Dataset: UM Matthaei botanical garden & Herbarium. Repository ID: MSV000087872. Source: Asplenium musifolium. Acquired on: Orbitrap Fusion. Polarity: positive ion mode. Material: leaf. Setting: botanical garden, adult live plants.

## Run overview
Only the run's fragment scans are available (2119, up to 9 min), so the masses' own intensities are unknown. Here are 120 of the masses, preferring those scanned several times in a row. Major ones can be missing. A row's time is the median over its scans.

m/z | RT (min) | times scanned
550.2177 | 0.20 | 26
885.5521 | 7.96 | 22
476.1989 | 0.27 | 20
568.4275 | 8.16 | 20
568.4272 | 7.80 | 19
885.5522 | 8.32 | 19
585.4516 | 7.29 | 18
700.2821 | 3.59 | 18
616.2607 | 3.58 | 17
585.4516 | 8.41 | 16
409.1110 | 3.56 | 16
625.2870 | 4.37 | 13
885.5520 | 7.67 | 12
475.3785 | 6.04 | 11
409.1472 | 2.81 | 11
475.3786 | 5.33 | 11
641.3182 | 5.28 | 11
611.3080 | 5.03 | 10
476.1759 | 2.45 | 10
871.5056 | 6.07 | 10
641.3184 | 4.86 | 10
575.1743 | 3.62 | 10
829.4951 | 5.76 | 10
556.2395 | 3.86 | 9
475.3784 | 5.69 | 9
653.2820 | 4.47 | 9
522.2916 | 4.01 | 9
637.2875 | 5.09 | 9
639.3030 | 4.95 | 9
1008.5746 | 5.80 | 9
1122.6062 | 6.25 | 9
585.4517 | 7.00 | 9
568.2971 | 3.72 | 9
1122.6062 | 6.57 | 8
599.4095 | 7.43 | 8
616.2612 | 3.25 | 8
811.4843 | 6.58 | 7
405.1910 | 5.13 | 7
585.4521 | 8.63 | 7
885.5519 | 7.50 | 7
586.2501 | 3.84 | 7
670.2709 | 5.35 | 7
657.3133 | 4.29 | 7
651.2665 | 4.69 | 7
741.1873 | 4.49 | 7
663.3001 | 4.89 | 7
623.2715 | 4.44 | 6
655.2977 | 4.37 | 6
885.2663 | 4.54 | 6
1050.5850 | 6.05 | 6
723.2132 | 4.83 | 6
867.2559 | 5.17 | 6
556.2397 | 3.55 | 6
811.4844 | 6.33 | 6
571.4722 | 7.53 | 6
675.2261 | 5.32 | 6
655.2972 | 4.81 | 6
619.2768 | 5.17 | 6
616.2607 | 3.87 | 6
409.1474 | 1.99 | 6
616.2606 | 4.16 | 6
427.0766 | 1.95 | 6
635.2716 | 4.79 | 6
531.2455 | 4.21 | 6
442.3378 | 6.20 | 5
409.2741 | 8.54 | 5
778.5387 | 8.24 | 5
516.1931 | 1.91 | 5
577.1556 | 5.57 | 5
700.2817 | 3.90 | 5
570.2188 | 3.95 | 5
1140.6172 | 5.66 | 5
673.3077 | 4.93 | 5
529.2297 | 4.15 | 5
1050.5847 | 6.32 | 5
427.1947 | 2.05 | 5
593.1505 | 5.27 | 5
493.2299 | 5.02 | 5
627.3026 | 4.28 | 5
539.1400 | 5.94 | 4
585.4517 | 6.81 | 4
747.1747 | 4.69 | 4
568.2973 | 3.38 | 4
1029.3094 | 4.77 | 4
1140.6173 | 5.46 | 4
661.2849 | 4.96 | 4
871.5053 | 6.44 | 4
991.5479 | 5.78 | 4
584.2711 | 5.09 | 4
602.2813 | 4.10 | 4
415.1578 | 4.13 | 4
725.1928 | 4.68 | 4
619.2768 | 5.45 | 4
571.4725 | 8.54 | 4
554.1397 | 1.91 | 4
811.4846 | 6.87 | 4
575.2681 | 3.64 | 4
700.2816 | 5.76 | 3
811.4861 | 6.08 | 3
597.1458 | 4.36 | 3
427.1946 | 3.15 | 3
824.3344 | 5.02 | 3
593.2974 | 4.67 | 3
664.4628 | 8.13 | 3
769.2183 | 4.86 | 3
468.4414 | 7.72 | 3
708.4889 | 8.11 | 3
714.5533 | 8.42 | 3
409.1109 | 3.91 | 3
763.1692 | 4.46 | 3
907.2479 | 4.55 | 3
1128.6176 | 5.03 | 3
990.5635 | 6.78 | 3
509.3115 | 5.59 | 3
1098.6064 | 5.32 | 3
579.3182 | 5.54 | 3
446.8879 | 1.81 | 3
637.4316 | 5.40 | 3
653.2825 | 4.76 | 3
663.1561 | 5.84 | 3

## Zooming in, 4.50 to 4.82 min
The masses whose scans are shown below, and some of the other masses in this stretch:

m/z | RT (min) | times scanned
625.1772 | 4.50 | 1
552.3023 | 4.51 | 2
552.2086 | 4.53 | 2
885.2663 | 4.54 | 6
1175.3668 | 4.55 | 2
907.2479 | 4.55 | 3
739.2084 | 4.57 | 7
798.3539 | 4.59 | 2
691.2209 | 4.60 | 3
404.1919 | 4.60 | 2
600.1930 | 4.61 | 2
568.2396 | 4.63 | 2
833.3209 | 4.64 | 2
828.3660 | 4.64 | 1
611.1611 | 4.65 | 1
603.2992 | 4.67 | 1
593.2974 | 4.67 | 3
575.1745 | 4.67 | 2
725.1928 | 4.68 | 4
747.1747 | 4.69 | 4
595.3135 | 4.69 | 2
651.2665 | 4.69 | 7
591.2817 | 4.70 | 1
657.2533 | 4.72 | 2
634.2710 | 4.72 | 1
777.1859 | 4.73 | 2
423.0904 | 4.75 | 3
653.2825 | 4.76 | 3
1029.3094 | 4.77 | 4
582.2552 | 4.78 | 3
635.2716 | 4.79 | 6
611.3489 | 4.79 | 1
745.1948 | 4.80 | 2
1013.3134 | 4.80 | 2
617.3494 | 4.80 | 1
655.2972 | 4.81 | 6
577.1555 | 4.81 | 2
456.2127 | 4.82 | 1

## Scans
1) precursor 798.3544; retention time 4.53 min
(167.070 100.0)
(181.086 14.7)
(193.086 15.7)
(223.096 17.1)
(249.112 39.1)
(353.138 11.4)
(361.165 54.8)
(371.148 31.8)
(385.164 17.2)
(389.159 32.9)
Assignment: Tentative composition C38H56NO17+. Another ion of the same compound would help confirm this. Estimated probability 0.73.
Peaks:
  167.070 = C9H11O3+
  181.086 = C10H13O3+
  193.086 = C11H13O3+
  223.096 = C12H15O4+
  249.112 = C14H17O4+
  353.138 = C21H21O5+
  361.165 = C20H25O6+
  385.164 = C22H25O6+
  389.159 = C21H25O7+

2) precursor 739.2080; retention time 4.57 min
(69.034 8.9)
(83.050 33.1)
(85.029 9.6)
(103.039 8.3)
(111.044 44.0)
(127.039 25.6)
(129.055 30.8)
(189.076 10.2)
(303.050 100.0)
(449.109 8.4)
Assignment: C33H39O19+; most likely C33H38O19 as [M+H]+. No structure assigned. Estimated probability 0.99. Class: Flavonoids.
Peaks:
  69.034 = C4H5O+
  83.050 = C5H7O+
  85.029 = C4H5O2+
  103.039 = C4H7O3+
  111.044 = C6H7O2+
  127.039 = C6H7O3+
  129.055 = C6H9O3+
  189.076 = C8H13O5+
  303.050 = C15H11O7+
  449.109 = C21H21O11+

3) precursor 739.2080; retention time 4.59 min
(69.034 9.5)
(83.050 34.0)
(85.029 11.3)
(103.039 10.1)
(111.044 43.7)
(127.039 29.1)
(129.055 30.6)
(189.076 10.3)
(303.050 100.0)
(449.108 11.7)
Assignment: C33H39O19+; most likely C33H38O19 as [M+H]+. No structure assigned. Estimated probability 0.99. Class: Flavonoids.
Peaks:
  69.034 = C4H5O+
  83.050 = C5H7O+
  85.029 = C4H5O2+
  103.039 = C4H7O3+
  111.044 = C6H7O2+
  127.039 = C6H7O3+
  129.055 = C6H9O3+
  189.076 = C8H13O5+
  303.050 = C15H11O7+
  449.108 = C21H21O11+

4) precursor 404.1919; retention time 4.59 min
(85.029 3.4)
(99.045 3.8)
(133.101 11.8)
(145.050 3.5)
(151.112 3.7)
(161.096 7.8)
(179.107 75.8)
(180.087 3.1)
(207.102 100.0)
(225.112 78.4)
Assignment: C18H30NO9+; most likely C18H26O9 as [M+NH4]+. No structure assigned. Estimated probability 0.98.
Peaks:
  133.101 = C10H13+
  161.096 = C11H13O+
  179.107 = C11H15O2+
  207.102 = C12H15O3+
  225.112 = C12H17O4+

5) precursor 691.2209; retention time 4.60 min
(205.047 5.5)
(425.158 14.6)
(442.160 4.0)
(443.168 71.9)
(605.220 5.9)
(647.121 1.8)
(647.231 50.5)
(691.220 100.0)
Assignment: C31H40NaO16+; most likely C31H40O16 as [M+Na]+. No structure assigned. Estimated probability 0.98.
Peaks:
  205.047 = C9H10NaO4+
  425.158 = C22H26NaO7+
  443.168 = C22H28NaO8+
  605.220 = C28H38NaO13+ (C3H2O3 lost)
  647.231 = C30H40NaO14+ (CO2 lost)
  691.220 = C31H40NaO16+ (precursor)

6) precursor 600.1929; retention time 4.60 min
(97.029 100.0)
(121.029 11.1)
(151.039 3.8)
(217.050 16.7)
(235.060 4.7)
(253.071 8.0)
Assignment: C26H34NO15+; most likely C26H30O15 as [M+NH4]+. No structure assigned. Estimated probability 0.99. Class: Tannins.
Possible structures for C26H30O15 [M+NH4]+ (probability):
  COc1cc(C(=O)O)ccc1OC1OC(CO)C(O)C(O)C1OC1OCC(O)(COC(=O)c2ccc(O)cc2)C1O (in silico) (0.12)
  not listed (0.88)
Peaks:
  97.029 = C5H5O2+
  121.029 = C7H5O2+
  217.050 = C12H9O4+
  235.060 = C12H11O5+
  253.071 = C12H13O6+

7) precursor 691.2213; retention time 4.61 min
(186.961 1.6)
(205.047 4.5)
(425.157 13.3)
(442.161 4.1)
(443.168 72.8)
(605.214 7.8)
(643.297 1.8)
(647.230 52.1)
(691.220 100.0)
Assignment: C31H40NaO16+; most likely C31H40O16 as [M+Na]+. No structure assigned. Estimated probability 0.98.
Peaks:
  205.047 = C9H10NaO4+
  425.157 = C22H26NaO7+
  443.168 = C22H28NaO8+
  647.230 = C30H40NaO14+ (CO2 lost)
  691.220 = C31H40NaO16+ (precursor)

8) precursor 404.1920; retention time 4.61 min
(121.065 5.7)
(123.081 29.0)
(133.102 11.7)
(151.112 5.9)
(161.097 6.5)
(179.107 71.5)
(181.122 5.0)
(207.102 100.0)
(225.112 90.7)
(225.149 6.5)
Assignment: C18H30NO9+; most likely C18H26O9 as [M+NH4]+. No structure assigned. Estimated probability 0.97.
Peaks:
  121.065 = C8H9O+
  123.081 = C8H11O+
  133.102 = C10H13+
  151.112 = C10H15O+
  161.097 = C11H13O+
  179.107 = C11H15O2+
  181.122 = C11H17O2+
  207.102 = C12H15O3+
  225.112 = C12H17O4+
  225.149 = C13H21O3+

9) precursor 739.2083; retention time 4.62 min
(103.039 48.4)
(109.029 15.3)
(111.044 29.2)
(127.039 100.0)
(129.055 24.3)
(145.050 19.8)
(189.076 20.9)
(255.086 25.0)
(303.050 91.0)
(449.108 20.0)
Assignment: C33H39O19+; most likely C33H38O19 as [M+H]+. No structure assigned. Estimated probability 0.98. Class: Flavonoids.
Peaks:
  103.039 = C4H7O3+
  109.029 = C6H5O2+
  111.044 = C6H7O2+
  127.039 = C6H7O3+
  129.055 = C6H9O3+
  145.050 = C6H9O4+
  189.076 = C8H13O5+
  255.086 = C12H15O6+
  303.050 = C15H11O7+
  449.108 = C21H21O11+

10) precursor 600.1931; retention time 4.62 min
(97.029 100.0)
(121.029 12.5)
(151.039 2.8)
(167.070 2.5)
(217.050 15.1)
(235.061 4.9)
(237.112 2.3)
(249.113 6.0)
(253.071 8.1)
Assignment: C26H34NO15+; most likely C26H30O15 as [M+NH4]+. No structure assigned. Estimated probability 0.90.
Peaks:
  97.029 = C5H5O2+
  121.029 = C7H5O2+
  217.050 = C12H9O4+
  235.061 = C12H11O5+
  249.113 = C14H17O4+
  253.071 = C12H13O6+

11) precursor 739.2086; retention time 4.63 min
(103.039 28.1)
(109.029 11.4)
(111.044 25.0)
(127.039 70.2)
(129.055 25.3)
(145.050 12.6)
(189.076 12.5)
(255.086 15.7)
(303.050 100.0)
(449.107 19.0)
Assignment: C33H39O19+; most likely C33H38O19 as [M+H]+. No structure assigned. Estimated probability 0.98. Class: Flavonoids.
Peaks:
  103.039 = C4H7O3+
  109.029 = C6H5O2+
  111.044 = C6H7O2+
  127.039 = C6H7O3+
  129.055 = C6H9O3+
  145.050 = C6H9O4+
  189.076 = C8H13O5+
  255.086 = C12H15O6+
  303.050 = C15H11O7+
  449.107 = C21H21O11+

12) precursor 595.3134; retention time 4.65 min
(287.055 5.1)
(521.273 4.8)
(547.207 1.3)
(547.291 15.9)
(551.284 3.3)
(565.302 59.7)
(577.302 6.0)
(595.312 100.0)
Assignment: Neutral losses: H2O to 577.302, CH2O to 565.302. Ranked ion formulas (unconfirmed): C31H47O11+, score 0.72. The first would be C31H46O11 as [M+H]+. Assuming C31H47O11+: assigned ions: 577.302 C31H45O10+, 565.302 C30H45O10+, 551.284 C29H43O10+, 547.291 C30H43O9+, 287.055 C15H11O6+. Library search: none.

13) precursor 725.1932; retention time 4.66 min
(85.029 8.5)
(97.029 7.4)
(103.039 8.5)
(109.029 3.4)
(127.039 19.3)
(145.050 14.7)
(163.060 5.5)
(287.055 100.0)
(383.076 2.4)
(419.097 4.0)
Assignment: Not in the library, but it fragments like a known compound (O=c1c(OC2OC(CO)C(O)C(OC3OC(CO)C(O)C(O)C3OC3OCC(O)C(O)C3O)C2O)c(-c2ccc(O)cc2)oc2cc(O)cc(O)c12) offset by -18.0106 = -H2O. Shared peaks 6, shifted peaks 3. Ion formula C32H37O19+. Likely change: water lost: an anhydro form, or an in-source dehydration ion of the same compound. The link is tentative.
Peaks:
  85.029 = C4H5O2+
  97.029 = C5H5O2+
  109.029 = C6H5O2+
  127.039 = C6H7O3+
  145.050 = C6H9O4+
  163.060 = C6H11O5+
  287.055 = C15H11O6+

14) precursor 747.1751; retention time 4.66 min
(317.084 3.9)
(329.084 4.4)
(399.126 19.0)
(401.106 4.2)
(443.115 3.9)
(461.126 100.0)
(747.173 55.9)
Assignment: [M+Na]+ of C32H36O19; a weak lead is CC(O)(CC(=O)O)CC(=O)OCC1OC(Oc2c(-c3ccc(O)cc3)oc3cc(O)cc(O)c3c2=O)C(OC2OCC(O)(CO)C2O)C(O)C1O or something close to it. Estimated probability 0.52. Class: Flavonoids.
Possible structures for C32H36O19 [M+Na]+ (probability):
  CC(O)(CC(=O)O)CC(=O)OCC1OC(Oc2c(-c3ccc(O)cc3)oc3cc(O)cc(O)c3c2=O)C(OC2OCC(O)(CO)C2O)C(O)C1O (0.39)
  not listed (0.61)
Peaks:
  329.084 = C12H18NaO9+
  399.126 = C16H24NaO10+
  401.106 = C15H22NaO11+
  461.126 = C17H26NaO13+
  747.173 = C32H36NaO19+ (precursor)

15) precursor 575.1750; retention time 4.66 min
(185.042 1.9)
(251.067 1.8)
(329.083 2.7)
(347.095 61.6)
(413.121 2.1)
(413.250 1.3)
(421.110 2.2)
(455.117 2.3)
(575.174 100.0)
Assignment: C26H32NaO13+; most likely C26H32O13 as [M+Na]+. No structure assigned. Estimated probability 0.99.
Peaks:
  347.095 = C12H20NaO10+
  575.174 = C26H32NaO13+ (precursor)

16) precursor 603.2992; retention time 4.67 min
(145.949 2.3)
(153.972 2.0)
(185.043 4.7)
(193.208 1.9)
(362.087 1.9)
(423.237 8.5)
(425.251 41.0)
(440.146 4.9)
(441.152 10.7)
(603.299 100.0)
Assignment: C27H48NaO13+; most likely C27H48O13 as [M+Na]+. No structure assigned. This scan alone may not settle the call. Estimated probability 0.91.
Possible structures for C27H48O13 [M+Na]+ (probability):
  C=CC(C)(CCC=C(C)CCC(OC1OC(CO)C(O)C(O)C1O)C(C)(C)O)OC1OC(CO)C(O)C(O)C1O (in silico) (0.11)
  C=CC(C)(CCC=C(C)CCC(O)C(C)(C)OC1OC(CO)C(O)C(O)C1O)OC1OC(CO)C(O)C(O)C1O (in silico) (0.04)
  not listed (0.85)
Peaks:
  185.043 = C6H10NaO5+
  425.251 = C21H38NaO7+
  603.299 = C27H48NaO13+ (precursor)

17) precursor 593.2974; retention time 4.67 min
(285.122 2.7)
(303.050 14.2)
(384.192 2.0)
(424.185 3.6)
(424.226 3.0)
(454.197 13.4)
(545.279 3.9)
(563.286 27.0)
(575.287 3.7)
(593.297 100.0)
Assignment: Neutral losses: H2O to 575.287, CH2O to 563.286. No confident formula. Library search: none.

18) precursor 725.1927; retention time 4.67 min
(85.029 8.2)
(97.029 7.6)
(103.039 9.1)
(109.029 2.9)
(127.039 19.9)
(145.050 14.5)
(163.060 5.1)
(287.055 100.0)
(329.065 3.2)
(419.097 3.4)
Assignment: Appears at about the same time as scan 14, and together they fit one molecule, C32H36O19, as [M+Na]+ there and [M+H]+ here. The ion is then C32H37O19+.
Peaks:
  85.029 = C4H5O2+
  97.029 = C5H5O2+
  109.029 = C6H5O2+
  127.039 = C6H7O3+
  145.050 = C6H9O4+
  163.060 = C6H11O5+
  287.055 = C15H11O6+

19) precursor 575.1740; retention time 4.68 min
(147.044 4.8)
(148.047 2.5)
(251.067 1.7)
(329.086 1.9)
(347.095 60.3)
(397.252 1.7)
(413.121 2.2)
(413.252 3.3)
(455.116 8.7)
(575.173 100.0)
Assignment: C26H32NaO13+; most likely C26H32O13 as [M+Na]+. No structure assigned. Estimated probability 0.97.
Peaks:
  147.044 = C9H7O2+
  347.095 = C12H20NaO10+
  455.116 = C18H24NaO12+
  575.173 = C26H32NaO13+ (precursor)

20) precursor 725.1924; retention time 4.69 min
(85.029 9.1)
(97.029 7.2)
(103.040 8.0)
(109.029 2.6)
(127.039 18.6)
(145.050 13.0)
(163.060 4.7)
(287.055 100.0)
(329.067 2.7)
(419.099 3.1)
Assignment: Comes out with scan 14, and the two masses fit one molecule, C32H36O19, as [M+Na]+ there and [M+H]+ here. The ion is then C32H37O19+.
Peaks:
  85.029 = C4H5O2+
  97.029 = C5H5O2+
  109.029 = C6H5O2+
  127.039 = C6H7O3+
  145.050 = C6H9O4+
  163.060 = C6H11O5+
  287.055 = C15H11O6+

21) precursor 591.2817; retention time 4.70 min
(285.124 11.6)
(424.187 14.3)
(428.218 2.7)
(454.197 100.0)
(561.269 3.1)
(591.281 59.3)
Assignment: Tentative composition C32H39N4O7+. Estimated probability 0.51.
Peaks:
  285.124 = C16H17N2O3+
  424.187 = C23H26N3O5+
  454.197 = C24H28N3O6+
  591.281 = C32H39N4O7+ (precursor)

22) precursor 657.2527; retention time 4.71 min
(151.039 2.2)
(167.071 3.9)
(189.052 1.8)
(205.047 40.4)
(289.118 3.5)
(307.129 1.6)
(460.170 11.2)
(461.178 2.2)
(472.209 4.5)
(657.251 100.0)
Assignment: Tentative composition C33H38N4NaO9+. Another ion of the same compound would help confirm this. Estimated probability 0.71.
Peaks:
  151.039 = C8H7O3+
  167.071 = C9H11O3+
  189.052 = C9H10NaO3+
  205.047 = C9H10NaO4+
  289.118 = C15H17N2O4+
  460.170 = C20H27N3NaO8+
  461.178 = C22H30NaO9+
  657.251 = C33H38N4NaO9+ (precursor)

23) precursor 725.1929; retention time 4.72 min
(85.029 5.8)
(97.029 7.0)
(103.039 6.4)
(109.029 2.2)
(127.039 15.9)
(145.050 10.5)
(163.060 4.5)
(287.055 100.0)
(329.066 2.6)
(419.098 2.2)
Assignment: Elutes with scan 14, and the two masses fit one molecule, C32H36O19, as [M+Na]+ there and [M+H]+ here. So this ion is probably C32H37O19+.
Peaks:
  85.029 = C4H5O2+
  97.029 = C5H5O2+
  103.039 = C4H7O3+
  127.039 = C6H7O3+
  145.050 = C6H9O4+
  163.060 = C6H11O5+
  287.055 = C15H11O6+

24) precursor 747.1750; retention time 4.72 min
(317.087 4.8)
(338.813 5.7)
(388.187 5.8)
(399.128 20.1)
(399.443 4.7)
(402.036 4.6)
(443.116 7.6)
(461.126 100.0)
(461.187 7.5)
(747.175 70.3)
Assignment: [M+Na]+ of C32H36O19; a weak lead is CC(O)(CC(=O)O)CC(=O)OCC1OC(Oc2c(-c3ccc(O)cc3)oc3cc(O)cc(O)c3c2=O)C(OC2OCC(O)(CO)C2O)C(O)C1O or something close to it. Estimated probability 0.51. Class: Flavonoids.
Possible structures for C32H36O19 [M+Na]+ (probability):
  CC(O)(CC(=O)O)CC(=O)OCC1OC(Oc2c(-c3ccc(O)cc3)oc3cc(O)cc(O)c3c2=O)C(OC2OCC(O)(CO)C2O)C(O)C1O (0.39)
  not listed (0.61)
Peaks:
  317.087 = C13H17O9+
  399.128 = C18H23O10+
  443.116 = C17H24NaO12+
  461.126 = C17H26NaO13+
  747.175 = C32H36NaO19+ (precursor)

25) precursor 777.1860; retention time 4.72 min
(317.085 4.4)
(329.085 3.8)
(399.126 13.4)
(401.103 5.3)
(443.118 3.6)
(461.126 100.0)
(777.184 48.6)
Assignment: [M+Na]+ of C33H38O20; a weak lead is COc1cc(O)c2c(=O)c(OC3OC(COC(=O)CC(C)(O)CC(=O)O)C(O)C(O)C3OC3OCC(O)(CO)C3O)c(-c3ccc(O)c(O)c3)oc2c1 or something close to it. Estimated probability 0.52.
Possible structures for C33H38O20 [M+Na]+ (probability):
  COc1cc(O)c2c(=O)c(OC3OC(COC(=O)CC(C)(O)CC(=O)O)C(O)C(O)C3OC3OCC(O)(CO)C3O)c(-c3ccc(O)c(O)c3)oc2c1 (0.21)
  not listed (0.79)
Peaks:
  317.085 = C11H18NaO9+
  399.126 = C16H24NaO10+
  401.103 = C24H17O6+
  461.126 = C17H26NaO13+
  777.184 = C33H38NaO20+ (precursor)

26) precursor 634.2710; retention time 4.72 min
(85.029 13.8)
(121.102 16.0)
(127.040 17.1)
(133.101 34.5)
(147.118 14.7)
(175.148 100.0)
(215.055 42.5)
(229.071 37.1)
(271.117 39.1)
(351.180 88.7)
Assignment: C28H44NO15+; most likely C28H40O15 as [M+NH4]+. No structure assigned. Estimated probability 0.77.
Peaks:
  85.029 = C4H5O2+
  121.102 = C9H13+
  127.040 = C6H7O3+
  133.101 = C10H13+
  147.118 = C11H15+
  175.148 = C13H19+
  215.055 = C9H11O6+
  229.071 = C10H13O6+
  271.117 = C13H19O6+
  351.180 = C19H27O6+

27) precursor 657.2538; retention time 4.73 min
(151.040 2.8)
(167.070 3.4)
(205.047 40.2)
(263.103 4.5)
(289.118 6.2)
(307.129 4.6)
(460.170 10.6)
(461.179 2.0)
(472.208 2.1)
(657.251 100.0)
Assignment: C33H38N4NaO9+; most likely C33H38N4O9 as [M+Na]+. No structure assigned. Estimated probability 0.86. Class: Tetrapyrroles and derivatives. Another ion of the same compound would help confirm this.
Peaks:
  151.040 = C8H7O3+
  167.070 = C9H11O3+
  205.047 = C9H10NaO4+
  263.103 = C13H15N2O4+
  289.118 = C15H17N2O4+
  307.129 = C15H19N2O5+
  460.170 = C20H27N3NaO8+
  472.208 = C24H30N3O7+
  657.251 = C33H38N4NaO9+ (precursor)

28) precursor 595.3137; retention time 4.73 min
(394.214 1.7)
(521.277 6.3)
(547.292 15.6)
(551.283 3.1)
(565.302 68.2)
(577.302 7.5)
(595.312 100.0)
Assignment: C31H47O11+; most likely C31H46O11 as [M+H]+. No structure assigned. Estimated probability 0.83. Class: Steroids and steroid derivatives. This scan alone may not settle the call.
Possible structures for C31H46O11 [M+H]+ (probability):
  CC(=O)OC1CC2(O)C3CCC4(O)CC(OC5OC(C)C(O)C(O)C5O)CCC4(C)C3CCC2(C)C1C1=CC(=O)OC1 (in silico) (0.10)
  not listed (0.90)
Peaks:
  547.292 = C30H43O9+ (CH4O2 lost)
  565.302 = C30H45O10+ (CH2O lost)
  577.302 = C31H45O10+ (H2O lost)
  595.312 = C31H47O11+ (precursor)

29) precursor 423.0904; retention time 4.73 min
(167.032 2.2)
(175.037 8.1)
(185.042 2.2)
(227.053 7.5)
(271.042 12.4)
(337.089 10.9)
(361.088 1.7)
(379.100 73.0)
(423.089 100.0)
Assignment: C17H20NaO11+; most likely C17H20O11 as [M+Na]+. No structure assigned. Estimated probability 0.99. Class: Organooxygen compounds.
Possible structures for C17H20O11 [M+Na]+ (probability):
  COC(=O)c1ccccc1OC1OC(COC(=O)CC(=O)O)C(O)C(O)C1O (in silico) (0.21)
  not listed (0.79)
Peaks:
  175.037 = C8H8NaO3+
  227.053 = C8H12NaO6+
  271.042 = C9H12NaO8+
  337.089 = C14H18NaO8+ (C3H2O3 lost)
  379.100 = C16H20NaO9+ (CO2 lost)
  423.089 = C17H20NaO11+ (precursor)

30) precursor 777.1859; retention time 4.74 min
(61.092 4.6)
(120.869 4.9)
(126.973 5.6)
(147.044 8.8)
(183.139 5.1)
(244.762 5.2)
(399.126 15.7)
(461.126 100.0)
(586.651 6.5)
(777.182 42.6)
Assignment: Tentative composition C33H38NaO20+. Estimated probability 0.51.
Peaks:
  147.044 = C9H7O2+
  399.126 = C16H24NaO10+
  461.126 = C17H26NaO13+
  777.182 = C33H38NaO20+ (precursor)

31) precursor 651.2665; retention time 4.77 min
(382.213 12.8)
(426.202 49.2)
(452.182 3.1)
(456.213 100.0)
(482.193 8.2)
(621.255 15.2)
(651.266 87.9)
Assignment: Tentative composition C33H39N4O10+. This scan alone may not settle the call. Estimated probability 0.72.
Peaks:
  382.213 = C22H28N3O3+
  426.202 = C23H28N3O5+
  456.213 = C24H30N3O6+
  482.193 = C25H28N3O7+
  621.255 = C32H37N4O9+ (CH2O lost)
  651.266 = C33H39N4O10+ (precursor)

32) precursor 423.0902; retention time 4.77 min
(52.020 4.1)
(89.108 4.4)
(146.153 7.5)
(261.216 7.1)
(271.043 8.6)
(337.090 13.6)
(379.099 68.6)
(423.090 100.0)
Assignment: C17H20NaO11+; most likely C17H20O11 as [M+Na]+. No structure assigned.

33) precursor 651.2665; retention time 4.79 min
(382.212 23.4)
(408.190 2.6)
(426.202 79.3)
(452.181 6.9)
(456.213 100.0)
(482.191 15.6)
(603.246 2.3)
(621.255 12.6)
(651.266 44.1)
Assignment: Tentative composition C33H39N4O10+. This scan alone may not settle the call. Estimated probability 0.72.
Peaks:
  382.212 = C22H28N3O3+
  426.202 = C23H28N3O5+
  452.181 = C24H26N3O6+
  456.213 = C24H30N3O6+
  482.191 = C25H28N3O7+
  621.255 = C32H37N4O9+ (CH2O lost)
  651.266 = C33H39N4O10+ (precursor)

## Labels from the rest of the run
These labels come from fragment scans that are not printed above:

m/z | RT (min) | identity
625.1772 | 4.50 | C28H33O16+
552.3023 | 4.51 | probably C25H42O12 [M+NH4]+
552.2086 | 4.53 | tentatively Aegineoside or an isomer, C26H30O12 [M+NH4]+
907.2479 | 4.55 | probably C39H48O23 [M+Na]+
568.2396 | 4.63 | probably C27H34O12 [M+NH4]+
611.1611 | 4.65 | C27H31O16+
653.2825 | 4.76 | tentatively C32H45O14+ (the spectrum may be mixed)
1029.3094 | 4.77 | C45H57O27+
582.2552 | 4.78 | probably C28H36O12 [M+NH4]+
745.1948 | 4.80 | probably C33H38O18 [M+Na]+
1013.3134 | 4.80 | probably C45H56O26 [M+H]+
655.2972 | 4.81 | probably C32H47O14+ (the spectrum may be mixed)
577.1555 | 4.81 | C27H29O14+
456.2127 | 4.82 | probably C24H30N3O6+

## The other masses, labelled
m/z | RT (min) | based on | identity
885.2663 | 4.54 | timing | probably [M+H]+ of the molecule that gives 907.2479 (C39H48O23)
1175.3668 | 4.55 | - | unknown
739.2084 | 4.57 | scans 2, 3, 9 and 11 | probably C33H38O19 [M+H]+
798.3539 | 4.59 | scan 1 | tentatively C38H56NO17+
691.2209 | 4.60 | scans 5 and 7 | probably C31H40O16 [M+Na]+
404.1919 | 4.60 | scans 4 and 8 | probably C18H26O9 [M+NH4]+
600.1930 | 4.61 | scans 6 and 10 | probably C26H30O15 [M+NH4]+
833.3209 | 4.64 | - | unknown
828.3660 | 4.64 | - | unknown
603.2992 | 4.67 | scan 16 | probably C27H48O13 [M+Na]+
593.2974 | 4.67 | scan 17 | unknown
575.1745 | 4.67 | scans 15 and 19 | probably C26H32O13 [M+Na]+
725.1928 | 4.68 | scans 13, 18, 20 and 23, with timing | probably [M+H]+ of the molecule that gives 747.1747 (C32H36O19)
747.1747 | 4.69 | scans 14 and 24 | tentatively CC(O)(CC(=O)O)CC(=O)OCC1OC(Oc2c(-c3ccc(O)cc3)oc3cc(O)cc(O)c3c2=O)C(OC2OCC(O)(CO)C2O)C(O)C1O or an isomer, C32H36O19 [M+Na]+
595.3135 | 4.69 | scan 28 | probably C31H46O11 [M+H]+
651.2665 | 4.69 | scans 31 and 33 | tentatively C33H39N4O10+
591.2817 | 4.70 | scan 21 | tentatively C32H39N4O7+
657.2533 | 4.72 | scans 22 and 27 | probably C33H38N4O9 [M+Na]+
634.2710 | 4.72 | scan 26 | probably C28H40O15 [M+NH4]+
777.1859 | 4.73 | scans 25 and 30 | tentatively COc1cc(O)c2c(=O)c(OC3OC(COC(=O)CC(C)(O)CC(=O)O)C(O)C(O)C3OC3OCC(O)(CO)C3O)c(-c3ccc(O)c(O)c3)oc2c1 or an isomer, C33H38O20 [M+Na]+
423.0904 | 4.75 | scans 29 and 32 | probably C17H20O11 [M+Na]+
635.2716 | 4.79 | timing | probably [M+H]+ of the molecule that gives 657.2533 (C33H38N4O9)
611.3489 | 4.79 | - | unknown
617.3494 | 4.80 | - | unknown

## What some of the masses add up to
- At 4.55 min, 2 masses probably come from one molecule, C39H48O23: 907.2479 [M+Na]+ and 885.2663 [M+H]+.
- At 4.69 min, 2 masses probably come from one molecule, tentatively CC(O)(CC(=O)O)CC(=O)OCC1OC(Oc2c(-c3ccc(O)cc3)oc3cc(O)cc(O)c3c2=O)C(OC2OCC(O)(CO)C2O)C(O)C1O or an isomer (C32H36O19): 747.1747 [M+Na]+ and 725.1928 [M+H]+.
- At 4.72 min, 2 masses probably come from one molecule, C33H38N4O9: 657.2533 [M+Na]+ and 635.2716 [M+H]+.